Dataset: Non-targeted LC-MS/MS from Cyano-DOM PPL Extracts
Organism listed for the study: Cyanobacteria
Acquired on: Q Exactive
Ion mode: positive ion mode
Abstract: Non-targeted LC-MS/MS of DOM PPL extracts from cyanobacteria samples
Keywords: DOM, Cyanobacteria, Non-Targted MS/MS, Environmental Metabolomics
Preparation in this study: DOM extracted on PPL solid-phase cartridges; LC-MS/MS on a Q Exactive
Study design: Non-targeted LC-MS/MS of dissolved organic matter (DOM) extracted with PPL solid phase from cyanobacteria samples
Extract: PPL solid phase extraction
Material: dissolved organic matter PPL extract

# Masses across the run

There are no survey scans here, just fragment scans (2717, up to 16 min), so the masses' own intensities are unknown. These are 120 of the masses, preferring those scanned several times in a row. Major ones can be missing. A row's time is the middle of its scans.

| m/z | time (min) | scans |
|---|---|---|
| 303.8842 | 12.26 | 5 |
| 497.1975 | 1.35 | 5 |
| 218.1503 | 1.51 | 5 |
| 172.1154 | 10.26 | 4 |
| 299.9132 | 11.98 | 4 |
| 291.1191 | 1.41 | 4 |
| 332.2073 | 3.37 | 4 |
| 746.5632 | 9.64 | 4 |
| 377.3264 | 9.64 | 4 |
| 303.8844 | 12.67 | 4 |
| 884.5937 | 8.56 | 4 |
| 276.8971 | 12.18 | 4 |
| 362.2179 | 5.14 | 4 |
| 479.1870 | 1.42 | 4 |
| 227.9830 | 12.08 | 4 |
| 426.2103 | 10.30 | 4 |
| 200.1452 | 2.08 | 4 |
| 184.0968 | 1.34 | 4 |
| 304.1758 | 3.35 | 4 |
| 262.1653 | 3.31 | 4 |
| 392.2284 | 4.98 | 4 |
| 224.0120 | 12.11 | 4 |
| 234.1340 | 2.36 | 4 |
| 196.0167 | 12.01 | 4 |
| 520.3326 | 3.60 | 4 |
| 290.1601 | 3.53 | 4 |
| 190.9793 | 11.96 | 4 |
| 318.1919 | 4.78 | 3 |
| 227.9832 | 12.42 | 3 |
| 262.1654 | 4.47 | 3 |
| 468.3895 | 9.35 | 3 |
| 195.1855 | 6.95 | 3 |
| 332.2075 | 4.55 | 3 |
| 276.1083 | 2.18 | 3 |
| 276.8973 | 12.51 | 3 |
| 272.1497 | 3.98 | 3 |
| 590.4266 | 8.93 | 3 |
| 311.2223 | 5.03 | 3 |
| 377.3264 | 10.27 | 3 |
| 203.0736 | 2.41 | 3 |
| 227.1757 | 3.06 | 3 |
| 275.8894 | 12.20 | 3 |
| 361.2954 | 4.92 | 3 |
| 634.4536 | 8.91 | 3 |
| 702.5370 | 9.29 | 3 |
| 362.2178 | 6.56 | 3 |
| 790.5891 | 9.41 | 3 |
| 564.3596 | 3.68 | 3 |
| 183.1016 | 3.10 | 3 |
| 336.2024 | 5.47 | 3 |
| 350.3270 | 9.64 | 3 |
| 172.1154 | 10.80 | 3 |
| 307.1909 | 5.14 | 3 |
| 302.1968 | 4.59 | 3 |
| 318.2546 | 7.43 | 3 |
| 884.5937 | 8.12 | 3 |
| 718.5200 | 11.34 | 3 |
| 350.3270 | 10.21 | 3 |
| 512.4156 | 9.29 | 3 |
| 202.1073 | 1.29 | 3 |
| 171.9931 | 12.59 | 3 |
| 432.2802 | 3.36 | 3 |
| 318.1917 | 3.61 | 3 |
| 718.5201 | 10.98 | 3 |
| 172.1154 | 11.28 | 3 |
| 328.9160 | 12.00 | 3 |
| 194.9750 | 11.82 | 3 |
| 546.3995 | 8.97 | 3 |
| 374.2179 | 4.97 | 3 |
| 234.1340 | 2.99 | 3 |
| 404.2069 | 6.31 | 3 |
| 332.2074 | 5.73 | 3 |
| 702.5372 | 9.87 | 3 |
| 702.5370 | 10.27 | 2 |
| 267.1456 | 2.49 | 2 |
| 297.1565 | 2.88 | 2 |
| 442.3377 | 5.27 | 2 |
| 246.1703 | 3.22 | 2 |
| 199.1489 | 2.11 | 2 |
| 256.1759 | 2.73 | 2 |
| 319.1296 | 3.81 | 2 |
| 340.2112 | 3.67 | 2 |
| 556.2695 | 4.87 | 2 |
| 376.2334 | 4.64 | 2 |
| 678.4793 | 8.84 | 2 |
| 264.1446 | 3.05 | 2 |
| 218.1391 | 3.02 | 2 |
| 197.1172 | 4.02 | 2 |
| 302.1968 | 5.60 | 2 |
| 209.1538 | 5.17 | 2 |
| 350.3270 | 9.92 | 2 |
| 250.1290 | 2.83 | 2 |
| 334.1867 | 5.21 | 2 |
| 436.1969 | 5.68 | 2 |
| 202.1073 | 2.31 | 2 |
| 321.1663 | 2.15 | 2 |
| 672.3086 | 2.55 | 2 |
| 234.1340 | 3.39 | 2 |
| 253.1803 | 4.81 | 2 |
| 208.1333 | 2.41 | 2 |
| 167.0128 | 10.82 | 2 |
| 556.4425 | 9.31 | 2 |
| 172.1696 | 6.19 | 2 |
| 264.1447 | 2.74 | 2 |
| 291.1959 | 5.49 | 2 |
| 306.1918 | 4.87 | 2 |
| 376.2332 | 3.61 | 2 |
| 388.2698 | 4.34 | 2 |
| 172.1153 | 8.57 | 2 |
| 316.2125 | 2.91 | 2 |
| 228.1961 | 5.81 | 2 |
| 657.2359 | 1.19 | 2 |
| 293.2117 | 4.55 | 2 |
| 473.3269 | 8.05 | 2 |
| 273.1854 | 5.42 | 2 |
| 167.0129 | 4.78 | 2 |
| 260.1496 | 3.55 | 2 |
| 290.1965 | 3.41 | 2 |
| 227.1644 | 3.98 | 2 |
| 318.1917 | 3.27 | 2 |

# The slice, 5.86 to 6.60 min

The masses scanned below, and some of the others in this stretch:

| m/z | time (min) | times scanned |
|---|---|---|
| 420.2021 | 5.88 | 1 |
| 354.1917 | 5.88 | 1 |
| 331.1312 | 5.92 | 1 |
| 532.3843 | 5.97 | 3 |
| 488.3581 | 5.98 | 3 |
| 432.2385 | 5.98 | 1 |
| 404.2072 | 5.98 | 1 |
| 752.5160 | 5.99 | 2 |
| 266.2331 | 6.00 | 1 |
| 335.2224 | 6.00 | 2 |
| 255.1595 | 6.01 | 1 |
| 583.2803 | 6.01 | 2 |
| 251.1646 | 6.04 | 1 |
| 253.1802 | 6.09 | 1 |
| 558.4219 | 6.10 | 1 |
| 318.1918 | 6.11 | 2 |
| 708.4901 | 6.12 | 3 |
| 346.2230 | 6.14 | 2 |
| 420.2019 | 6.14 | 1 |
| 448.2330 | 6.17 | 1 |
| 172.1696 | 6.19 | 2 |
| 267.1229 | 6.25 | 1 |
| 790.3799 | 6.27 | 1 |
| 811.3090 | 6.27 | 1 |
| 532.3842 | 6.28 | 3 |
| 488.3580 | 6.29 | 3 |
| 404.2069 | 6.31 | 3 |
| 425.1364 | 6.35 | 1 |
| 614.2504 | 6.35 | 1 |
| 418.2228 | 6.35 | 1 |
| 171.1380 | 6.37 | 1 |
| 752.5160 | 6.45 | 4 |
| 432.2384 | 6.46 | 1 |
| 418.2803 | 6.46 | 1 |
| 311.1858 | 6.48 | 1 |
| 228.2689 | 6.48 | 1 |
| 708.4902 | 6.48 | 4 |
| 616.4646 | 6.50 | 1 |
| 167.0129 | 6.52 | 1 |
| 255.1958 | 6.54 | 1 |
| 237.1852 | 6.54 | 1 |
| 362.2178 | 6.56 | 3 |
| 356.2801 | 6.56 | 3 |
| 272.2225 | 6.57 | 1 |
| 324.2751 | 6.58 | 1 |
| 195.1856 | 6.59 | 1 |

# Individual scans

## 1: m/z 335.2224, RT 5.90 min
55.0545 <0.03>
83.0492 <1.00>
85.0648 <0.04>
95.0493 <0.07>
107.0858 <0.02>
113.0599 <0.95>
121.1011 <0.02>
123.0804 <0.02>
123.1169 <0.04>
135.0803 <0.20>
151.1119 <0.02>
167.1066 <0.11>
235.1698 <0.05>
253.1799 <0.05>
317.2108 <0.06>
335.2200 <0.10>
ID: The ion is C20H31O4+. (p = 0.99).
Annotated peaks:
83.0492: C5H7O+
95.0493: C6H7O+
113.0599: C6H9O2+
123.1169: C9H15+
135.0803: C9H11O+
167.1066: C10H15O2+
235.1698: C15H23O2+
253.1799: C15H25O3+ (C5H6O lost)
317.2108: C20H29O3+ (H2O lost)
335.2200: precursor

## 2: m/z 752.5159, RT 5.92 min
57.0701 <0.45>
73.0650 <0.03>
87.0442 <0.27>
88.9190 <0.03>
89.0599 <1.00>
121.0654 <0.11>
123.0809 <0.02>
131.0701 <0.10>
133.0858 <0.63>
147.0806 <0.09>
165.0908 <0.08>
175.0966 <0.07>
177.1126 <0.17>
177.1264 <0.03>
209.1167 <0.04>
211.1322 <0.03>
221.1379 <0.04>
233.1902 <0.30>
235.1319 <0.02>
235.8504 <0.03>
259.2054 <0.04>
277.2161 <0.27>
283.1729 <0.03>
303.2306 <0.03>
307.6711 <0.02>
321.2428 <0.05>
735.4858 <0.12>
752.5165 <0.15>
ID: [M+NH4]+ of C38H70O13, probably CC(C)(C)CC(C)(C)c1ccc(OCCOCCOCCOCCOCCOCCOCCOCCOCCOCCOCCOCCO)cc1. (p = 0.74). Class: Benzene and substituted derivatives.
Candidates for C38H70O13 [M+NH4]+, with the chance of each:
CC(C)(C)CC(C)(C)c1ccc(OCCOCCOCCOCCOCCOCCOCCOCCOCCOCCOCCOCCO)cc1 (0.74)
CCCCCCCCc1ccc(OCCOCCOCCOCCOCCOCCOCCOCCOCCOCCOCCOCCO)cc1 (0.04)
something else (0.22)
Annotated peaks:
57.0701: C4H9+
87.0442: C4H7O2+
89.0599: C4H9O2+
121.0654: C8H9O+
131.0701: C6H11O3+
133.0858: C6H13O3+
147.0806: C10H11O+
165.0908: C10H13O2+
175.0966: C8H15O4+
177.1126: C8H17O4+
233.1902: C16H25O+
259.2054: C18H27O+
277.2161: C18H29O2+
321.2428: C20H33O3+
735.4858: C38H71O13+ (NH3 lost)
752.5165: precursor

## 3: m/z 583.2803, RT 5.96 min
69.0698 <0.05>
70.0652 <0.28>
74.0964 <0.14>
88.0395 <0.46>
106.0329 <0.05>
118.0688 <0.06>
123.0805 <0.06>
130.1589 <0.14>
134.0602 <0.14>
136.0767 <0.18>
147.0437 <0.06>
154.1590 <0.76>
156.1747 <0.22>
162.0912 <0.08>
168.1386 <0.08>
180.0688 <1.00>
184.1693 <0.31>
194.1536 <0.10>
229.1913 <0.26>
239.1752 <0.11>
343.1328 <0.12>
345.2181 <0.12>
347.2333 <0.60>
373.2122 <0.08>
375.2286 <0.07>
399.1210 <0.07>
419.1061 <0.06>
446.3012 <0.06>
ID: Low-mass fragments fit 168.1386 C10H18NO+, 156.1747 C10H22N+, 154.1590 C10H20N+, 136.0767 C8H10NO+, 130.1589 C8H20N+, 88.0395 C3H6NO2+, 74.0964 C4H12N+, 70.0652 C4H8N+, 69.0698 C5H9+. Possible markers: 136.0767 (tyrosine immonium), 70.0652 (proline immonium). No formula scored well. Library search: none.

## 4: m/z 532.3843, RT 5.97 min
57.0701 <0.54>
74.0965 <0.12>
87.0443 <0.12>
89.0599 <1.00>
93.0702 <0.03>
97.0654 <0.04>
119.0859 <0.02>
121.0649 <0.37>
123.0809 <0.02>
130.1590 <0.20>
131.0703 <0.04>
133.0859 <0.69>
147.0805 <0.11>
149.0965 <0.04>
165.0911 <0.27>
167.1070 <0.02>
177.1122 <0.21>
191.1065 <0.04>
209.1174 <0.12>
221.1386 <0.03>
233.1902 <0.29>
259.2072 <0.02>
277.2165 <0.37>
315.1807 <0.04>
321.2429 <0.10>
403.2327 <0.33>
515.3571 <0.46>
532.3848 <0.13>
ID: Ion formula probably C28H54NO8+. (p = 0.83).
Annotated peaks:
57.0701: C4H9+
87.0443: C4H7O2+
121.0649: C8H9O+
147.0805: C10H11O+
165.0911: C10H13O2+
209.1174: C12H17O3+
233.1902: C16H25O+
277.2165: C18H29O2+
315.1807: C16H27O6+
403.2327: C20H35O8+
515.3571: C28H51O8+ (NH3 lost)
532.3848: precursor

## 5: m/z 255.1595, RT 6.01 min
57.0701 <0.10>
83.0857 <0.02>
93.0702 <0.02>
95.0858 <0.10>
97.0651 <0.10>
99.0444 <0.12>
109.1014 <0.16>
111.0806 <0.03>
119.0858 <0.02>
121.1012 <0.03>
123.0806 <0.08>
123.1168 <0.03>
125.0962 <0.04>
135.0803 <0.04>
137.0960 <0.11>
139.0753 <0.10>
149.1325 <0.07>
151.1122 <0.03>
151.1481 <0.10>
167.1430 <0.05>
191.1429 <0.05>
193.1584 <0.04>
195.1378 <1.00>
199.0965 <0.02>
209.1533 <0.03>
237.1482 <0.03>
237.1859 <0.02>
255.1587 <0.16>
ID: The ion is C14H23O4+. (p = 0.99).
Annotated peaks:
57.0701: C4H9+
95.0858: C7H11+
97.0651: C6H9O+
99.0444: C5H7O2+
109.1014: C8H13+
123.0806: C8H11O+
137.0960: C9H13O+
139.0753: C8H11O2+
149.1325: C11H17+
151.1481: C11H19+
167.1430: C11H19O+ (C3H4O3 lost)
191.1429: C13H19O+ (CH2O2 + H2O lost)
195.1378: C12H19O2+ (C2H4O2 lost)
255.1587: precursor

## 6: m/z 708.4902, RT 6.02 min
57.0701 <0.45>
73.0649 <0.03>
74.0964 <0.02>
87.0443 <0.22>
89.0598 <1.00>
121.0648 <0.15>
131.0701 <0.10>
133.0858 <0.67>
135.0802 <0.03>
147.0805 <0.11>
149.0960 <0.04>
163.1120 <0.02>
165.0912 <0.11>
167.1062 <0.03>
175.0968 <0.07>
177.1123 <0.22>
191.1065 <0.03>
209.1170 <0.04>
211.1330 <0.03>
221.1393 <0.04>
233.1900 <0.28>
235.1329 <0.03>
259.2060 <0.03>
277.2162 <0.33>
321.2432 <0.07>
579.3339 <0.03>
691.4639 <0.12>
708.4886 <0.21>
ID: Tentatively Octoxynol-11, CC(C)(C)CC(C)(C)c1ccc(OCCOCCOCCOCCOCCOCCOCCOCCOCCOCCOCCO)cc1 (C36H66O12, [M+NH4]+). (p = 0.65). Class: Benzene and substituted derivatives.
Candidates for C36H66O12 [M+NH4]+, with the chance of each:
Octoxynol-11, CC(C)(C)CC(C)(C)c1ccc(OCCOCCOCCOCCOCCOCCOCCOCCOCCOCCOCCO)cc1 (0.65)
CCCCCCCCc1ccc(OCCOCCOCCOCCOCCOCCOCCOCCOCCOCCOCCO)cc1 (0.03)
something else (0.32)
Annotated peaks:
57.0701: C4H9+
87.0443: C4H7O2+
89.0598: C4H9O2+
121.0648: C8H9O+
131.0701: C6H11O3+
133.0858: C6H13O3+
147.0805: C10H11O+
165.0912: C10H13O2+
175.0968: C8H15O4+
177.1123: C8H17O4+
209.1170: C12H17O3+
221.1393: C10H21O5+
233.1900: C16H25O+
277.2162: C18H29O2+
321.2432: C20H33O3+
691.4639: C36H67O12+ (NH3 lost)
708.4886: precursor

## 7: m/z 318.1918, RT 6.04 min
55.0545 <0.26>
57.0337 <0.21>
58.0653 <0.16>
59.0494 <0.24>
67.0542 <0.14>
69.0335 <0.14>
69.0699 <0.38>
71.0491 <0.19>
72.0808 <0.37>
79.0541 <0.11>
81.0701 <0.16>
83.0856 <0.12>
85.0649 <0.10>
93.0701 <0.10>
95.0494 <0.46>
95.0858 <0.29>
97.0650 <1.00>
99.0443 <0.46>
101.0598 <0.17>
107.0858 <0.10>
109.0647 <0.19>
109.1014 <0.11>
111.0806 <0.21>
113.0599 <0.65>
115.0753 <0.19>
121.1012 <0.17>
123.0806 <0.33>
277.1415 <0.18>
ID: The ion is C15H28NO6+. (p = 0.96).
Annotated peaks:
55.0545: C4H7+
57.0337: C3H5O+
59.0494: C3H7O+
67.0542: C5H7+
69.0335: C4H5O+
69.0699: C5H9+
71.0491: C4H7O+
79.0541: C6H7+
81.0701: C6H9+
83.0856: C6H11+
85.0649: C5H9O+
93.0701: C7H9+
95.0494: C6H7O+
95.0858: C7H11+
97.0650: C6H9O+
99.0443: C5H7O2+
101.0598: C5H9O2+
107.0858: C8H11+
109.0647: C7H9O+
109.1014: C8H13+
111.0806: C7H11O+
113.0599: C6H9O2+
115.0753: C6H11O2+
121.1012: C9H13+
123.0806: C8H11O+

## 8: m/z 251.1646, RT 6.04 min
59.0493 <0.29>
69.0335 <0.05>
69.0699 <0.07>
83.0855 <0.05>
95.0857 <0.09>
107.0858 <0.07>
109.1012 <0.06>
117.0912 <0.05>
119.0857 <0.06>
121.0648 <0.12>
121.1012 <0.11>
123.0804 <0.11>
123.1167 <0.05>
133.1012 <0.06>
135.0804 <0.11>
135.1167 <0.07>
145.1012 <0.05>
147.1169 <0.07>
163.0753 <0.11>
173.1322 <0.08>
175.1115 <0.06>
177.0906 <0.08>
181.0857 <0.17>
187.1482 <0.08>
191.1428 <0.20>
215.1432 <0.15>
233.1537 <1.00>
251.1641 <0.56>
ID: Ion C15H23O3+, likely [M+H]+ of C15H22O3; structure open. (p = 0.92).
Annotated peaks:
59.0493: C3H7O+
69.0335: C4H5O+
69.0699: C5H9+
83.0855: C6H11+
95.0857: C7H11+
107.0858: C8H11+
109.1012: C8H13+
117.0912: C6H13O2+
119.0857: C9H11+
121.0648: C8H9O+
121.1012: C9H13+
123.0804: C8H11O+
123.1167: C9H15+
133.1012: C10H13+
135.0804: C9H11O+
135.1167: C10H15+
145.1012: C11H13+
147.1169: C11H15+
163.0753: C10H11O2+ (C5H12O lost)
173.1322: C13H17+ (C2H6O3 lost)
175.1115: C12H15O+ (C3H8O2 lost)
177.0906: C11H13O2+ (C4H10O lost)
181.0857: C10H13O3+ (C5H10 lost)
187.1482: C14H19+ (CH2O2 + H2O lost)
191.1428: C13H19O+ (C2H4O2 lost)
215.1432: C15H19O+ (2 H2O lost)
233.1537: C15H21O2+ (H2O lost)
251.1641: precursor

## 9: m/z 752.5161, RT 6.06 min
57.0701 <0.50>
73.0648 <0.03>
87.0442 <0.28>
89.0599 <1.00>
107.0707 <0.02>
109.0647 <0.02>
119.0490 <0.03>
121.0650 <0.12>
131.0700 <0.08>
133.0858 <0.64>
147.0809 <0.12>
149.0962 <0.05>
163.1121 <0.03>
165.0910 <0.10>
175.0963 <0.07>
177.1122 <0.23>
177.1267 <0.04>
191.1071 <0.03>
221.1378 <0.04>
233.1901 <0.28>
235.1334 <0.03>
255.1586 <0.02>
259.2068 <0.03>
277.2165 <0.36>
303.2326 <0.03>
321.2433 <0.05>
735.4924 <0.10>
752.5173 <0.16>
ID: [M+NH4]+ of C38H70O13, probably CC(C)(C)CC(C)(C)c1ccc(OCCOCCOCCOCCOCCOCCOCCOCCOCCOCCOCCOCCO)cc1. (p = 0.74). Class: Benzene and substituted derivatives.
Candidates for C38H70O13 [M+NH4]+, with the chance of each:
CC(C)(C)CC(C)(C)c1ccc(OCCOCCOCCOCCOCCOCCOCCOCCOCCOCCOCCOCCO)cc1 (0.74)
CCCCCCCCc1ccc(OCCOCCOCCOCCOCCOCCOCCOCCOCCOCCOCCOCCO)cc1 (0.04)
something else (0.22)
Annotated peaks:
57.0701: C4H9+
87.0442: C4H7O2+
89.0599: C4H9O2+
121.0650: C8H9O+
131.0700: C6H11O3+
133.0858: C6H13O3+
147.0809: C10H11O+
149.0962: C10H13O+
165.0910: C10H13O2+
175.0963: C8H15O4+
177.1122: C8H17O4+
177.1267: C12H17O+
233.1901: C16H25O+
277.2165: C18H29O2+
321.2433: C20H33O3+
735.4924: C38H71O13+ (NH3 lost)
752.5173: precursor

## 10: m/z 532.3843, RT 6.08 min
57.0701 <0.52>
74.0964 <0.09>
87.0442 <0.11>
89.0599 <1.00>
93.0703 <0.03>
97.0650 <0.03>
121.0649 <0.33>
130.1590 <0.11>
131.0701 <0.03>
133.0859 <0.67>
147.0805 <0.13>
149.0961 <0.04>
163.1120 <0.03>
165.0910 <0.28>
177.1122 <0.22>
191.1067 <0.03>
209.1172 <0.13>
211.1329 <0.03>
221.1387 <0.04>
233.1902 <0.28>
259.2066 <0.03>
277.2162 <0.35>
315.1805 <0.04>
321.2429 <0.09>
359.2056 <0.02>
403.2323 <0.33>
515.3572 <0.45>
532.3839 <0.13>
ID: Tentatively CC(C)(C)CC(C)(C)c1ccc(OCCOCCOCCOCCOCCOCCOCCO)cc1 (C28H50O8, [M+NH4]+). (p = 0.66).
Candidates for C28H50O8 [M+NH4]+, with the chance of each:
CC(C)(C)CC(C)(C)c1ccc(OCCOCCOCCOCCOCCOCCOCCO)cc1 (0.66)
something else (0.34)
Annotated peaks:
57.0701: C4H9+
87.0442: C4H7O2+
121.0649: C8H9O+
147.0805: C10H11O+
165.0910: C10H13O2+
209.1172: C12H17O3+
233.1902: C16H25O+
277.2162: C18H29O2+
315.1805: C16H27O6+
403.2323: C20H35O8+
515.3572: C28H51O8+ (NH3 lost)
532.3839: precursor

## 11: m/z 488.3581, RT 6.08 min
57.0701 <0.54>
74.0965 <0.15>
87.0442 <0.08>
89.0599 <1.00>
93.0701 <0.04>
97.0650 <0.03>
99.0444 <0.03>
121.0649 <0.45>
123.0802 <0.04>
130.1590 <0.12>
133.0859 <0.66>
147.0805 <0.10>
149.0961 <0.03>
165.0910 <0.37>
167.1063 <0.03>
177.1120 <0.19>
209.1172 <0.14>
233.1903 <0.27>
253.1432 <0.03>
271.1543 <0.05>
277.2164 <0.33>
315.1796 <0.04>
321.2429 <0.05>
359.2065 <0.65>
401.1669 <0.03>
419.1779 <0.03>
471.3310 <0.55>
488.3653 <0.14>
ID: [M+NH4]+ of C26H46O7, probably CC(C)(C)CC(C)(C)c1ccc(OCCOCCOCCOCCOCCOCCO)cc1. (p = 0.78).
Candidates for C26H46O7 [M+NH4]+, with the chance of each:
CC(C)(C)CC(C)(C)c1ccc(OCCOCCOCCOCCOCCOCCO)cc1 (0.78)
something else (0.22)
Annotated peaks:
57.0701: C4H9+
87.0442: C4H7O2+
93.0701: C7H9+
121.0649: C8H9O+
147.0805: C10H11O+
165.0910: C10H13O2+
209.1172: C12H17O3+
233.1903: C16H25O+
271.1543: C14H23O5+
315.1796: C16H27O6+
359.2065: C18H31O7+
471.3310: C26H47O7+ (NH3 lost)

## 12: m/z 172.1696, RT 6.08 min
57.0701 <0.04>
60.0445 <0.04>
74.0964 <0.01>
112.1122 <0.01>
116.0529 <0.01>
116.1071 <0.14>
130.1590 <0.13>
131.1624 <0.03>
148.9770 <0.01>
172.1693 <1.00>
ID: [M+H]+ of C10H21NO, probably N,N-Dibutylacetamide, CCCCN(CCCC)C(C)=O. (p = 0.71).
Candidates for C10H21NO [M+H]+, with the chance of each:
N,N-Dibutylacetamide, CCCCN(CCCC)C(C)=O (0.71)
something else (0.29)
Annotated peaks:
57.0701: C4H9+
60.0445: C2H6NO+
74.0964: C4H12N+ (C6H10O lost)
116.1071: C6H14NO+ (C4H8 lost)
130.1590: C8H20N+ (C2H2O lost)
172.1693: precursor

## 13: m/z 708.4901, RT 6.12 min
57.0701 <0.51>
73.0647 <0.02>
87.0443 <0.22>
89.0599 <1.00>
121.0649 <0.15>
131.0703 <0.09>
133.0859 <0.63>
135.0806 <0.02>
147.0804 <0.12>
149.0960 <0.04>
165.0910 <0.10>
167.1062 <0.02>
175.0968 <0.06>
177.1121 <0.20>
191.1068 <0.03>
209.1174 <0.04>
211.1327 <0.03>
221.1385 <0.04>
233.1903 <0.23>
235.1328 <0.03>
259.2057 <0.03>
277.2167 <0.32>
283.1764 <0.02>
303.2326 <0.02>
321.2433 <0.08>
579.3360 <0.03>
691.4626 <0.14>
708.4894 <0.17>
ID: Tentatively Octoxynol-11, CC(C)(C)CC(C)(C)c1ccc(OCCOCCOCCOCCOCCOCCOCCOCCOCCOCCOCCO)cc1 (C36H66O12, [M+NH4]+). (p = 0.65). Class: Benzene and substituted derivatives.
Candidates for C36H66O12 [M+NH4]+, with the chance of each:
Octoxynol-11, CC(C)(C)CC(C)(C)c1ccc(OCCOCCOCCOCCOCCOCCOCCOCCOCCOCCOCCO)cc1 (0.65)
CCCCCCCCc1ccc(OCCOCCOCCOCCOCCOCCOCCOCCOCCOCCOCCO)cc1 (0.03)
something else (0.32)
Annotated peaks:
57.0701: C4H9+
87.0443: C4H7O2+
89.0599: C4H9O2+
121.0649: C8H9O+
131.0703: C6H11O3+
133.0859: C6H13O3+
147.0804: C10H11O+
149.0960: C10H13O+
165.0910: C10H13O2+
175.0968: C8H15O4+
177.1121: C8H17O4+
233.1903: C16H25O+
277.2167: C18H29O2+
321.2433: C20H33O3+
691.4626: C36H67O12+ (NH3 lost)
708.4894: precursor

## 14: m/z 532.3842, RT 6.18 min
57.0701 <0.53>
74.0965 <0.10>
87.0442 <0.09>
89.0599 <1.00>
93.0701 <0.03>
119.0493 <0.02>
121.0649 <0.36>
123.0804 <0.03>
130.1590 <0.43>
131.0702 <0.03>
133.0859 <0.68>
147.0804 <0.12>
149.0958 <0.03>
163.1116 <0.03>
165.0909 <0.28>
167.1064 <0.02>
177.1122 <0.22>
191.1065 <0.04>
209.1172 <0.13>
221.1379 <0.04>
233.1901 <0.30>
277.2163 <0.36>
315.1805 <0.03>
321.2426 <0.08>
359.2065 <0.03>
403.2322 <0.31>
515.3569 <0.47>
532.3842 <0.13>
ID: Ion formula probably C28H54NO8+. (p = 0.83).
Annotated peaks:
57.0701: C4H9+
87.0442: C4H7O2+
121.0649: C8H9O+
147.0804: C10H11O+
165.0909: C10H13O2+
209.1172: C12H17O3+
233.1901: C16H25O+
277.2163: C18H29O2+
403.2322: C20H35O8+
515.3569: C28H51O8+ (NH3 lost)
532.3842: precursor

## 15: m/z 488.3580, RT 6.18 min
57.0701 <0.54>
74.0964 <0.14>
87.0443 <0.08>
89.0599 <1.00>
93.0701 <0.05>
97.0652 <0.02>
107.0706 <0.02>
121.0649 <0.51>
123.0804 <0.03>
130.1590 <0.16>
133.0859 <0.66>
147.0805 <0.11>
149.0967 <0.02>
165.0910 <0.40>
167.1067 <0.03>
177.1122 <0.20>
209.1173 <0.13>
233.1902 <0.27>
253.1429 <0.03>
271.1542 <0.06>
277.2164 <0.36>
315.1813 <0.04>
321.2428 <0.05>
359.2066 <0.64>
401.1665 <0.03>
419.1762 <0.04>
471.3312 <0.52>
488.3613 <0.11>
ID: [M+NH4]+ of C26H46O7, probably CC(C)(C)CC(C)(C)c1ccc(OCCOCCOCCOCCOCCOCCO)cc1. (p = 0.78). Class: Benzene and substituted derivatives.
Candidates for C26H46O7 [M+NH4]+, with the chance of each:
CC(C)(C)CC(C)(C)c1ccc(OCCOCCOCCOCCOCCOCCO)cc1 (0.78)
something else (0.22)
Annotated peaks:
57.0701: C4H9+
87.0443: C4H7O2+
93.0701: C7H9+
121.0649: C8H9O+
147.0805: C10H11O+
165.0910: C10H13O2+
209.1173: C12H17O3+
233.1902: C16H25O+
271.1542: C14H23O5+
359.2066: C18H31O7+
471.3312: C26H47O7+ (NH3 lost)
488.3613: precursor

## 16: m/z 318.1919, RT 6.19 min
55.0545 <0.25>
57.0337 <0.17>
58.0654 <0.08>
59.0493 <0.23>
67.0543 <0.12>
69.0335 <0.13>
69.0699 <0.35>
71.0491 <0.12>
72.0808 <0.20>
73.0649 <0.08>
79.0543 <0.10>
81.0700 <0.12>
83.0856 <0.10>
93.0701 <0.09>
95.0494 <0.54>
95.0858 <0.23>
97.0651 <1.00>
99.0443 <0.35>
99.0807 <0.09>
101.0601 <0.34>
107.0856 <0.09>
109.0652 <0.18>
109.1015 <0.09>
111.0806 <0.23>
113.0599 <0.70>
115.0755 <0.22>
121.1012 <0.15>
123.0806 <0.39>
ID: Ion C15H28NO6+, likely [M+NH4]+ of C15H24O6; structure open. (p = 0.86).
Annotated peaks:
55.0545: C4H7+
57.0337: C3H5O+
59.0493: C3H7O+
67.0543: C5H7+
69.0335: C4H5O+
69.0699: C5H9+
71.0491: C4H7O+
73.0649: C4H9O+
79.0543: C6H7+
81.0700: C6H9+
83.0856: C6H11+
93.0701: C7H9+
95.0494: C6H7O+
95.0858: C7H11+
97.0651: C6H9O+
99.0443: C5H7O2+
99.0807: C6H11O+
101.0601: C5H9O2+
107.0856: C8H11+
109.0652: C7H9O+
109.1015: C8H13+
111.0806: C7H11O+
113.0599: C6H9O2+
115.0755: C6H11O2+
121.1012: C9H13+
123.0806: C8H11O+

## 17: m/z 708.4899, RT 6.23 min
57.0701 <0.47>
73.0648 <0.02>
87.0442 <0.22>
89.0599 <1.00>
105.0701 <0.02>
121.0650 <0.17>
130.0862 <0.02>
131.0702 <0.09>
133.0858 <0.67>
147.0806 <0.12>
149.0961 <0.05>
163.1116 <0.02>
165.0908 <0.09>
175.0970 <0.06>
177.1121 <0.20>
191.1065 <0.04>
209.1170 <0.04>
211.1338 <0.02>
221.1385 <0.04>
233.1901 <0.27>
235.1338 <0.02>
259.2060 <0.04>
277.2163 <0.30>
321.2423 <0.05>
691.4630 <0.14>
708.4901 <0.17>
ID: Tentatively Octoxynol-11, CC(C)(C)CC(C)(C)c1ccc(OCCOCCOCCOCCOCCOCCOCCOCCOCCOCCOCCO)cc1 (C36H66O12, [M+NH4]+). (p = 0.65). Class: Benzene and substituted derivatives.
Candidates for C36H66O12 [M+NH4]+, with the chance of each:
Octoxynol-11, CC(C)(C)CC(C)(C)c1ccc(OCCOCCOCCOCCOCCOCCOCCOCCOCCOCCOCCO)cc1 (0.65)
CCCCCCCCc1ccc(OCCOCCOCCOCCOCCOCCOCCOCCOCCOCCOCCO)cc1 (0.03)
something else (0.32)
Annotated peaks:
57.0701: C4H9+
87.0442: C4H7O2+
89.0599: C4H9O2+
121.0650: C8H9O+
131.0702: C6H11O3+
133.0858: C6H13O3+
147.0806: C10H11O+
149.0961: C10H13O+
165.0908: C10H13O2+
175.0970: C8H15O4+
177.1121: C8H17O4+
209.1170: C12H17O3+
233.1901: C16H25O+
259.2060: C18H27O+
277.2163: C18H29O2+
321.2423: C20H33O3+
691.4630: C36H67O12+ (NH3 lost)
708.4901: precursor

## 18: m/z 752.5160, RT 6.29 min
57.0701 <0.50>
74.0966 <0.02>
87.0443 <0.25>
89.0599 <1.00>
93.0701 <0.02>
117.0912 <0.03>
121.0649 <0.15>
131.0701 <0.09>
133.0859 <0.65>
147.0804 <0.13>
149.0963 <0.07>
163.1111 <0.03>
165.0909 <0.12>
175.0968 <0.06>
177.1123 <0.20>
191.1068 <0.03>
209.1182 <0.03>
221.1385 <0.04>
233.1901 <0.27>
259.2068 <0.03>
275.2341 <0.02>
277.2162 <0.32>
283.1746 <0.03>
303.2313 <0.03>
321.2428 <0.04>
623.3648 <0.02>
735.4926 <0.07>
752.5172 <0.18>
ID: [M+NH4]+ of C38H70O13, probably CC(C)(C)CC(C)(C)c1ccc(OCCOCCOCCOCCOCCOCCOCCOCCOCCOCCOCCOCCO)cc1. (p = 0.74).
Candidates for C38H70O13 [M+NH4]+, with the chance of each:
CC(C)(C)CC(C)(C)c1ccc(OCCOCCOCCOCCOCCOCCOCCOCCOCCOCCOCCOCCO)cc1 (0.74)
CCCCCCCCc1ccc(OCCOCCOCCOCCOCCOCCOCCOCCOCCOCCOCCOCCO)cc1 (0.04)
something else (0.22)
Annotated peaks:
57.0701: C4H9+
87.0443: C4H7O2+
89.0599: C4H9O2+
121.0649: C8H9O+
131.0701: C6H11O3+
133.0859: C6H13O3+
147.0804: C10H11O+
149.0963: C10H13O+
165.0909: C10H13O2+
175.0968: C8H15O4+
177.1123: C8H17O4+
221.1385: C10H21O5+
233.1901: C16H25O+
277.2162: C18H29O2+
321.2428: C20H33O3+
735.4926: C38H71O13+ (NH3 lost)
752.5172: precursor

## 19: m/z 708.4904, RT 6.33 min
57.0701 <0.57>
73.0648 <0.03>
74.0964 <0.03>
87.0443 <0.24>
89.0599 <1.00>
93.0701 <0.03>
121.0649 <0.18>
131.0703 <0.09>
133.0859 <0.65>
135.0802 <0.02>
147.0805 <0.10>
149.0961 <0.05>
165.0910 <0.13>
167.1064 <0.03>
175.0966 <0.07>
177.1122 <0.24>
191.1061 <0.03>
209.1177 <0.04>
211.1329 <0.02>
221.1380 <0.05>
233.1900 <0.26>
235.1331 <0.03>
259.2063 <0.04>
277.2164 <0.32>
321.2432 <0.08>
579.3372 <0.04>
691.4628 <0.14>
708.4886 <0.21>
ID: Tentatively Octoxynol-11, CC(C)(C)CC(C)(C)c1ccc(OCCOCCOCCOCCOCCOCCOCCOCCOCCOCCOCCO)cc1 (C36H66O12, [M+NH4]+). (p = 0.65).
Candidates for C36H66O12 [M+NH4]+, with the chance of each:
Octoxynol-11, CC(C)(C)CC(C)(C)c1ccc(OCCOCCOCCOCCOCCOCCOCCOCCOCCOCCOCCO)cc1 (0.65)
CCCCCCCCc1ccc(OCCOCCOCCOCCOCCOCCOCCOCCOCCOCCOCCO)cc1 (0.03)
something else (0.32)
Annotated peaks:
57.0701: C4H9+
87.0443: C4H7O2+
89.0599: C4H9O2+
121.0649: C8H9O+
131.0703: C6H11O3+
133.0859: C6H13O3+
147.0805: C10H11O+
149.0961: C10H13O+
165.0910: C10H13O2+
175.0966: C8H15O4+
177.1122: C8H17O4+
209.1177: C12H17O3+
221.1380: C10H21O5+
233.1900: C16H25O+
259.2063: C18H27O+
277.2164: C18H29O2+
321.2432: C20H33O3+
691.4628: C36H67O12+ (NH3 lost)
708.4886: precursor

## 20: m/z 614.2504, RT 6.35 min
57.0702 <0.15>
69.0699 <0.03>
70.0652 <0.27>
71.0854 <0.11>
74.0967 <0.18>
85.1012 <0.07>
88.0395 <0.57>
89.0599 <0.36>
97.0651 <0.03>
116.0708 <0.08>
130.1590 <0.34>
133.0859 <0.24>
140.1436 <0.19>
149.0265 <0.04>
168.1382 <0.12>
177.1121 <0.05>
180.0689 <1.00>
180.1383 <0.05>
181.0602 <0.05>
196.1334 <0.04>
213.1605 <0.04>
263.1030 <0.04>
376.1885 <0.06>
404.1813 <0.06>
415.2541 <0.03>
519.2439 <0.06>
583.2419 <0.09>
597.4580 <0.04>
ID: Low-mass fragments fit 140.1436 C9H18N+, 130.1590 C8H20N+, 116.0708 C5H10NO2+, 89.0599 C4H9O2+, 88.0395 C3H6NO2+, 85.1012 C6H13+, 74.0967 C4H12N+, 71.0854 C5H11+, 70.0652 C4H8N+, 57.0702 C4H9+. Possible markers: 89.0599 (polyethylene glycol unit), 70.0652 (proline immonium). No formula scored well. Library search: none.

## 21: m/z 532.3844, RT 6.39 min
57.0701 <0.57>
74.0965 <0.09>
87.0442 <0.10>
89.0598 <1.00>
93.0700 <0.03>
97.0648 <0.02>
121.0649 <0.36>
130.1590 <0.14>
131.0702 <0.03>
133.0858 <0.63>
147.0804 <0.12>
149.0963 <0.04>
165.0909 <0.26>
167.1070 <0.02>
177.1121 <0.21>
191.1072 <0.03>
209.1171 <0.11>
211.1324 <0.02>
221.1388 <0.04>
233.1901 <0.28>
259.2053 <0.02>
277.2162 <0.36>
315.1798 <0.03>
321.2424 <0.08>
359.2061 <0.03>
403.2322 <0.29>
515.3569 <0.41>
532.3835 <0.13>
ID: Tentatively CC(C)(C)CC(C)(C)c1ccc(OCCOCCOCCOCCOCCOCCOCCO)cc1 (C28H50O8, [M+NH4]+). (p = 0.66).
Candidates for C28H50O8 [M+NH4]+, with the chance of each:
CC(C)(C)CC(C)(C)c1ccc(OCCOCCOCCOCCOCCOCCOCCO)cc1 (0.66)
something else (0.34)
Annotated peaks:
57.0701: C4H9+
87.0442: C4H7O2+
121.0649: C8H9O+
147.0804: C10H11O+
165.0909: C10H13O2+
209.1171: C12H17O3+
233.1901: C16H25O+
277.2162: C18H29O2+
403.2322: C20H35O8+
515.3569: C28H51O8+ (NH3 lost)
532.3835: precursor

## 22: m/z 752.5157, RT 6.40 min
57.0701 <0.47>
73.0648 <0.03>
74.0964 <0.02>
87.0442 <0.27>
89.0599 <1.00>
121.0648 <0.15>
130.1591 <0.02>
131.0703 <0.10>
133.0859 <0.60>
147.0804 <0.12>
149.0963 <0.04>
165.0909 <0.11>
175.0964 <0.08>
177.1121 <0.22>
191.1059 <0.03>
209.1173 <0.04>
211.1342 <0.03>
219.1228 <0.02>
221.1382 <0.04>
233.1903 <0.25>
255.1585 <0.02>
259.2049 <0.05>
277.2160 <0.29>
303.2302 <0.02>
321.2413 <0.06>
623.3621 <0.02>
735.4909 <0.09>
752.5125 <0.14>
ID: [M+NH4]+ of C38H70O13, probably CC(C)(C)CC(C)(C)c1ccc(OCCOCCOCCOCCOCCOCCOCCOCCOCCOCCOCCOCCO)cc1. (p = 0.74). Class: Benzene and substituted derivatives.
Candidates for C38H70O13 [M+NH4]+, with the chance of each:
CC(C)(C)CC(C)(C)c1ccc(OCCOCCOCCOCCOCCOCCOCCOCCOCCOCCOCCOCCO)cc1 (0.74)
CCCCCCCCc1ccc(OCCOCCOCCOCCOCCOCCOCCOCCOCCOCCOCCOCCO)cc1 (0.04)
something else (0.22)
Annotated peaks:
57.0701: C4H9+
87.0442: C4H7O2+
89.0599: C4H9O2+
121.0648: C8H9O+
131.0703: C6H11O3+
133.0859: C6H13O3+
147.0804: C10H11O+
149.0963: C10H13O+
165.0909: C10H13O2+
175.0964: C8H15O4+
177.1121: C8H17O4+
209.1173: C12H17O3+
221.1382: C10H21O5+
233.1903: C16H25O+
259.2049: C18H27O+
277.2160: C18H29O2+
321.2413: C20H33O3+
735.4909: C38H71O13+ (NH3 lost)
752.5125: precursor

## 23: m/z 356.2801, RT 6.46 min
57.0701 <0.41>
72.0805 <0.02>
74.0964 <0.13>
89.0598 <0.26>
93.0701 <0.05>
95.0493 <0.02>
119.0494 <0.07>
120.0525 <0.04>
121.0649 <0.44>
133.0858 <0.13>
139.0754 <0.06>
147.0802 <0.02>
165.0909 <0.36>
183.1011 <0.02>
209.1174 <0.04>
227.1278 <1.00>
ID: [M+NH4]+ of C20H34O4, probably CC(C)(C)CC(C)(C)c1ccc(OCCOCCOCCO)cc1. (p = 0.72). Class: Benzene and substituted derivatives.
Candidates for C20H34O4 [M+NH4]+, with the chance of each:
CC(C)(C)CC(C)(C)c1ccc(OCCOCCOCCO)cc1 (0.72)
something else (0.28)
Annotated peaks:
57.0701: C4H9+
93.0701: C7H9+
119.0494: C8H7O+
121.0649: C8H9O+
139.0754: C8H11O2+
165.0909: C10H13O2+
227.1278: C12H19O4+

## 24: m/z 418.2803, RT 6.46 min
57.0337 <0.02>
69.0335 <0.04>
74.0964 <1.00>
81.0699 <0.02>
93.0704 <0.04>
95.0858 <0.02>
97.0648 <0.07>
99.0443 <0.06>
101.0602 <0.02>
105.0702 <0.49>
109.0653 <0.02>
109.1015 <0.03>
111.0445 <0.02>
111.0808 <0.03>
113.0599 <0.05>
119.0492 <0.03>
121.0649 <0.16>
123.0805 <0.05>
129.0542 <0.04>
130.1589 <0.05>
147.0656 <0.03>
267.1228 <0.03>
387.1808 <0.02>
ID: Ranked ion formulas (unconfirmed): C21H40NO7+, score 0.73. If C21H40NO7+: fragments: 123.0805 C8H11O+, 121.0649 C8H9O+, 113.0599 C6H9O2+, 105.0702 C8H9+, 99.0443 C5H7O2+, 97.0648 C6H9O+. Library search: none.

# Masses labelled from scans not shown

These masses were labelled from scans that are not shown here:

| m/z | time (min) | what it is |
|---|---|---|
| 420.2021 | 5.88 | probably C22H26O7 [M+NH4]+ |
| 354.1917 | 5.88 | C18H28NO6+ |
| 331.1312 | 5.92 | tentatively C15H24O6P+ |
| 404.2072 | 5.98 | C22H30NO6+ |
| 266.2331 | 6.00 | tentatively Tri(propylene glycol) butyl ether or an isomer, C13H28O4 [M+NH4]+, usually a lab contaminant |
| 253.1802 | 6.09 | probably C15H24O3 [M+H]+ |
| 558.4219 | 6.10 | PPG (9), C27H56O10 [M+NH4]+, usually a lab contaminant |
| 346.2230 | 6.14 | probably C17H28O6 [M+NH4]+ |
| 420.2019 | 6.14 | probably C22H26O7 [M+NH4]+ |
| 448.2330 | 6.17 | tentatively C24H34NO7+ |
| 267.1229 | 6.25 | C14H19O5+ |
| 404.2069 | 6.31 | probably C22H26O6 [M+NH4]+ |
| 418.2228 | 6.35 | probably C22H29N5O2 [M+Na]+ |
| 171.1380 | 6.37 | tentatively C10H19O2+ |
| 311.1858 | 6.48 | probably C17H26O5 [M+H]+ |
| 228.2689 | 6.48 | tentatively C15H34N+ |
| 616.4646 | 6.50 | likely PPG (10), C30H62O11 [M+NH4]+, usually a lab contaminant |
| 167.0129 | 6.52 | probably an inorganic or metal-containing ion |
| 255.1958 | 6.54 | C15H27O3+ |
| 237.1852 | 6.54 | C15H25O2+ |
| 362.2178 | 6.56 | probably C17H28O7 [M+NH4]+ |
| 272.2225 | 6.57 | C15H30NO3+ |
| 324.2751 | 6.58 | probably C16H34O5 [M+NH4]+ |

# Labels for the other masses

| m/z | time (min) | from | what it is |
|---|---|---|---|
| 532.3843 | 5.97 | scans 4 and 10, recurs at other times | tentatively CC(C)(C)CC(C)(C)c1ccc(OCCOCCOCCOCCOCCOCCOCCO)cc1, C28H50O8 [M+NH4]+, usually a lab contaminant (perhaps background, or a peak's tail) |
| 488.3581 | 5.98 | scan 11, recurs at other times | likely CC(C)(C)CC(C)(C)c1ccc(OCCOCCOCCOCCOCCOCCO)cc1, C26H46O7 [M+NH4]+, usually a lab contaminant (perhaps background, or a peak's tail) |
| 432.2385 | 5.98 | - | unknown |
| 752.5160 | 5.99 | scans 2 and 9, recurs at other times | likely CC(C)(C)CC(C)(C)c1ccc(OCCOCCOCCOCCOCCOCCOCCOCCOCCOCCOCCOCCO)cc1, C38H70O13 [M+NH4]+, usually a lab contaminant (perhaps background, or a peak's tail) |
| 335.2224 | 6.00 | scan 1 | C20H31O4+ |
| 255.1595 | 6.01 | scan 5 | C14H23O4+ |
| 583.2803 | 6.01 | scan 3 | unknown |
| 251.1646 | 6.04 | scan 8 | probably C15H22O3 [M+H]+ |
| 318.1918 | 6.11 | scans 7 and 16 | probably C15H24O6 [M+NH4]+ |
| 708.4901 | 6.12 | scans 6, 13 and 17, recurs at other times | tentatively Octoxynol-11, C36H66O12 [M+NH4]+, usually a lab contaminant (perhaps background, or a peak's tail) |
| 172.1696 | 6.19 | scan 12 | likely N,N-Dibutylacetamide, C10H21NO [M+H]+, usually a lab contaminant |
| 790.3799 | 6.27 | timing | probably [2M+NH4]+ of the molecule that gives 404.2069 (C22H26O6) |
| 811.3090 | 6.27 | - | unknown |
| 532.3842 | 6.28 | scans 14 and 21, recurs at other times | tentatively CC(C)(C)CC(C)(C)c1ccc(OCCOCCOCCOCCOCCOCCOCCO)cc1, C28H50O8 [M+NH4]+, usually a lab contaminant (perhaps background, or a peak's tail) |
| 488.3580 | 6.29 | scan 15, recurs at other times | likely CC(C)(C)CC(C)(C)c1ccc(OCCOCCOCCOCCOCCOCCO)cc1, C26H46O7 [M+NH4]+, usually a lab contaminant (perhaps background, or a peak's tail) |
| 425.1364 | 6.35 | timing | probably [M+K]+ of the molecule that gives 404.2069 (C22H26O6) |
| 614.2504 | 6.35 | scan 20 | unknown |
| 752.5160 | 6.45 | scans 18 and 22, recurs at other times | likely CC(C)(C)CC(C)(C)c1ccc(OCCOCCOCCOCCOCCOCCOCCOCCOCCOCCOCCOCCO)cc1, C38H70O13 [M+NH4]+, usually a lab contaminant (perhaps background, or a peak's tail) |
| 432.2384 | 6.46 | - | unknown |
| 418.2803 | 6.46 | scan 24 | unknown |
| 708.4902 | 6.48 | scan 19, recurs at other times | tentatively Octoxynol-11, C36H66O12 [M+NH4]+, usually a lab contaminant (perhaps background, or a peak's tail) |
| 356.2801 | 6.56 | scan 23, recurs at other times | likely CC(C)(C)CC(C)(C)c1ccc(OCCOCCOCCO)cc1, C20H34O4 [M+NH4]+, usually a lab contaminant (perhaps background, or a peak's tail) |
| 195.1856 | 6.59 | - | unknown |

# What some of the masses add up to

- At 6.31 min, 3 masses probably come from one molecule, C22H26O6: 404.2069 [M+NH4]+, 425.1364 [M+K]+ and 790.3799 [2M+NH4]+.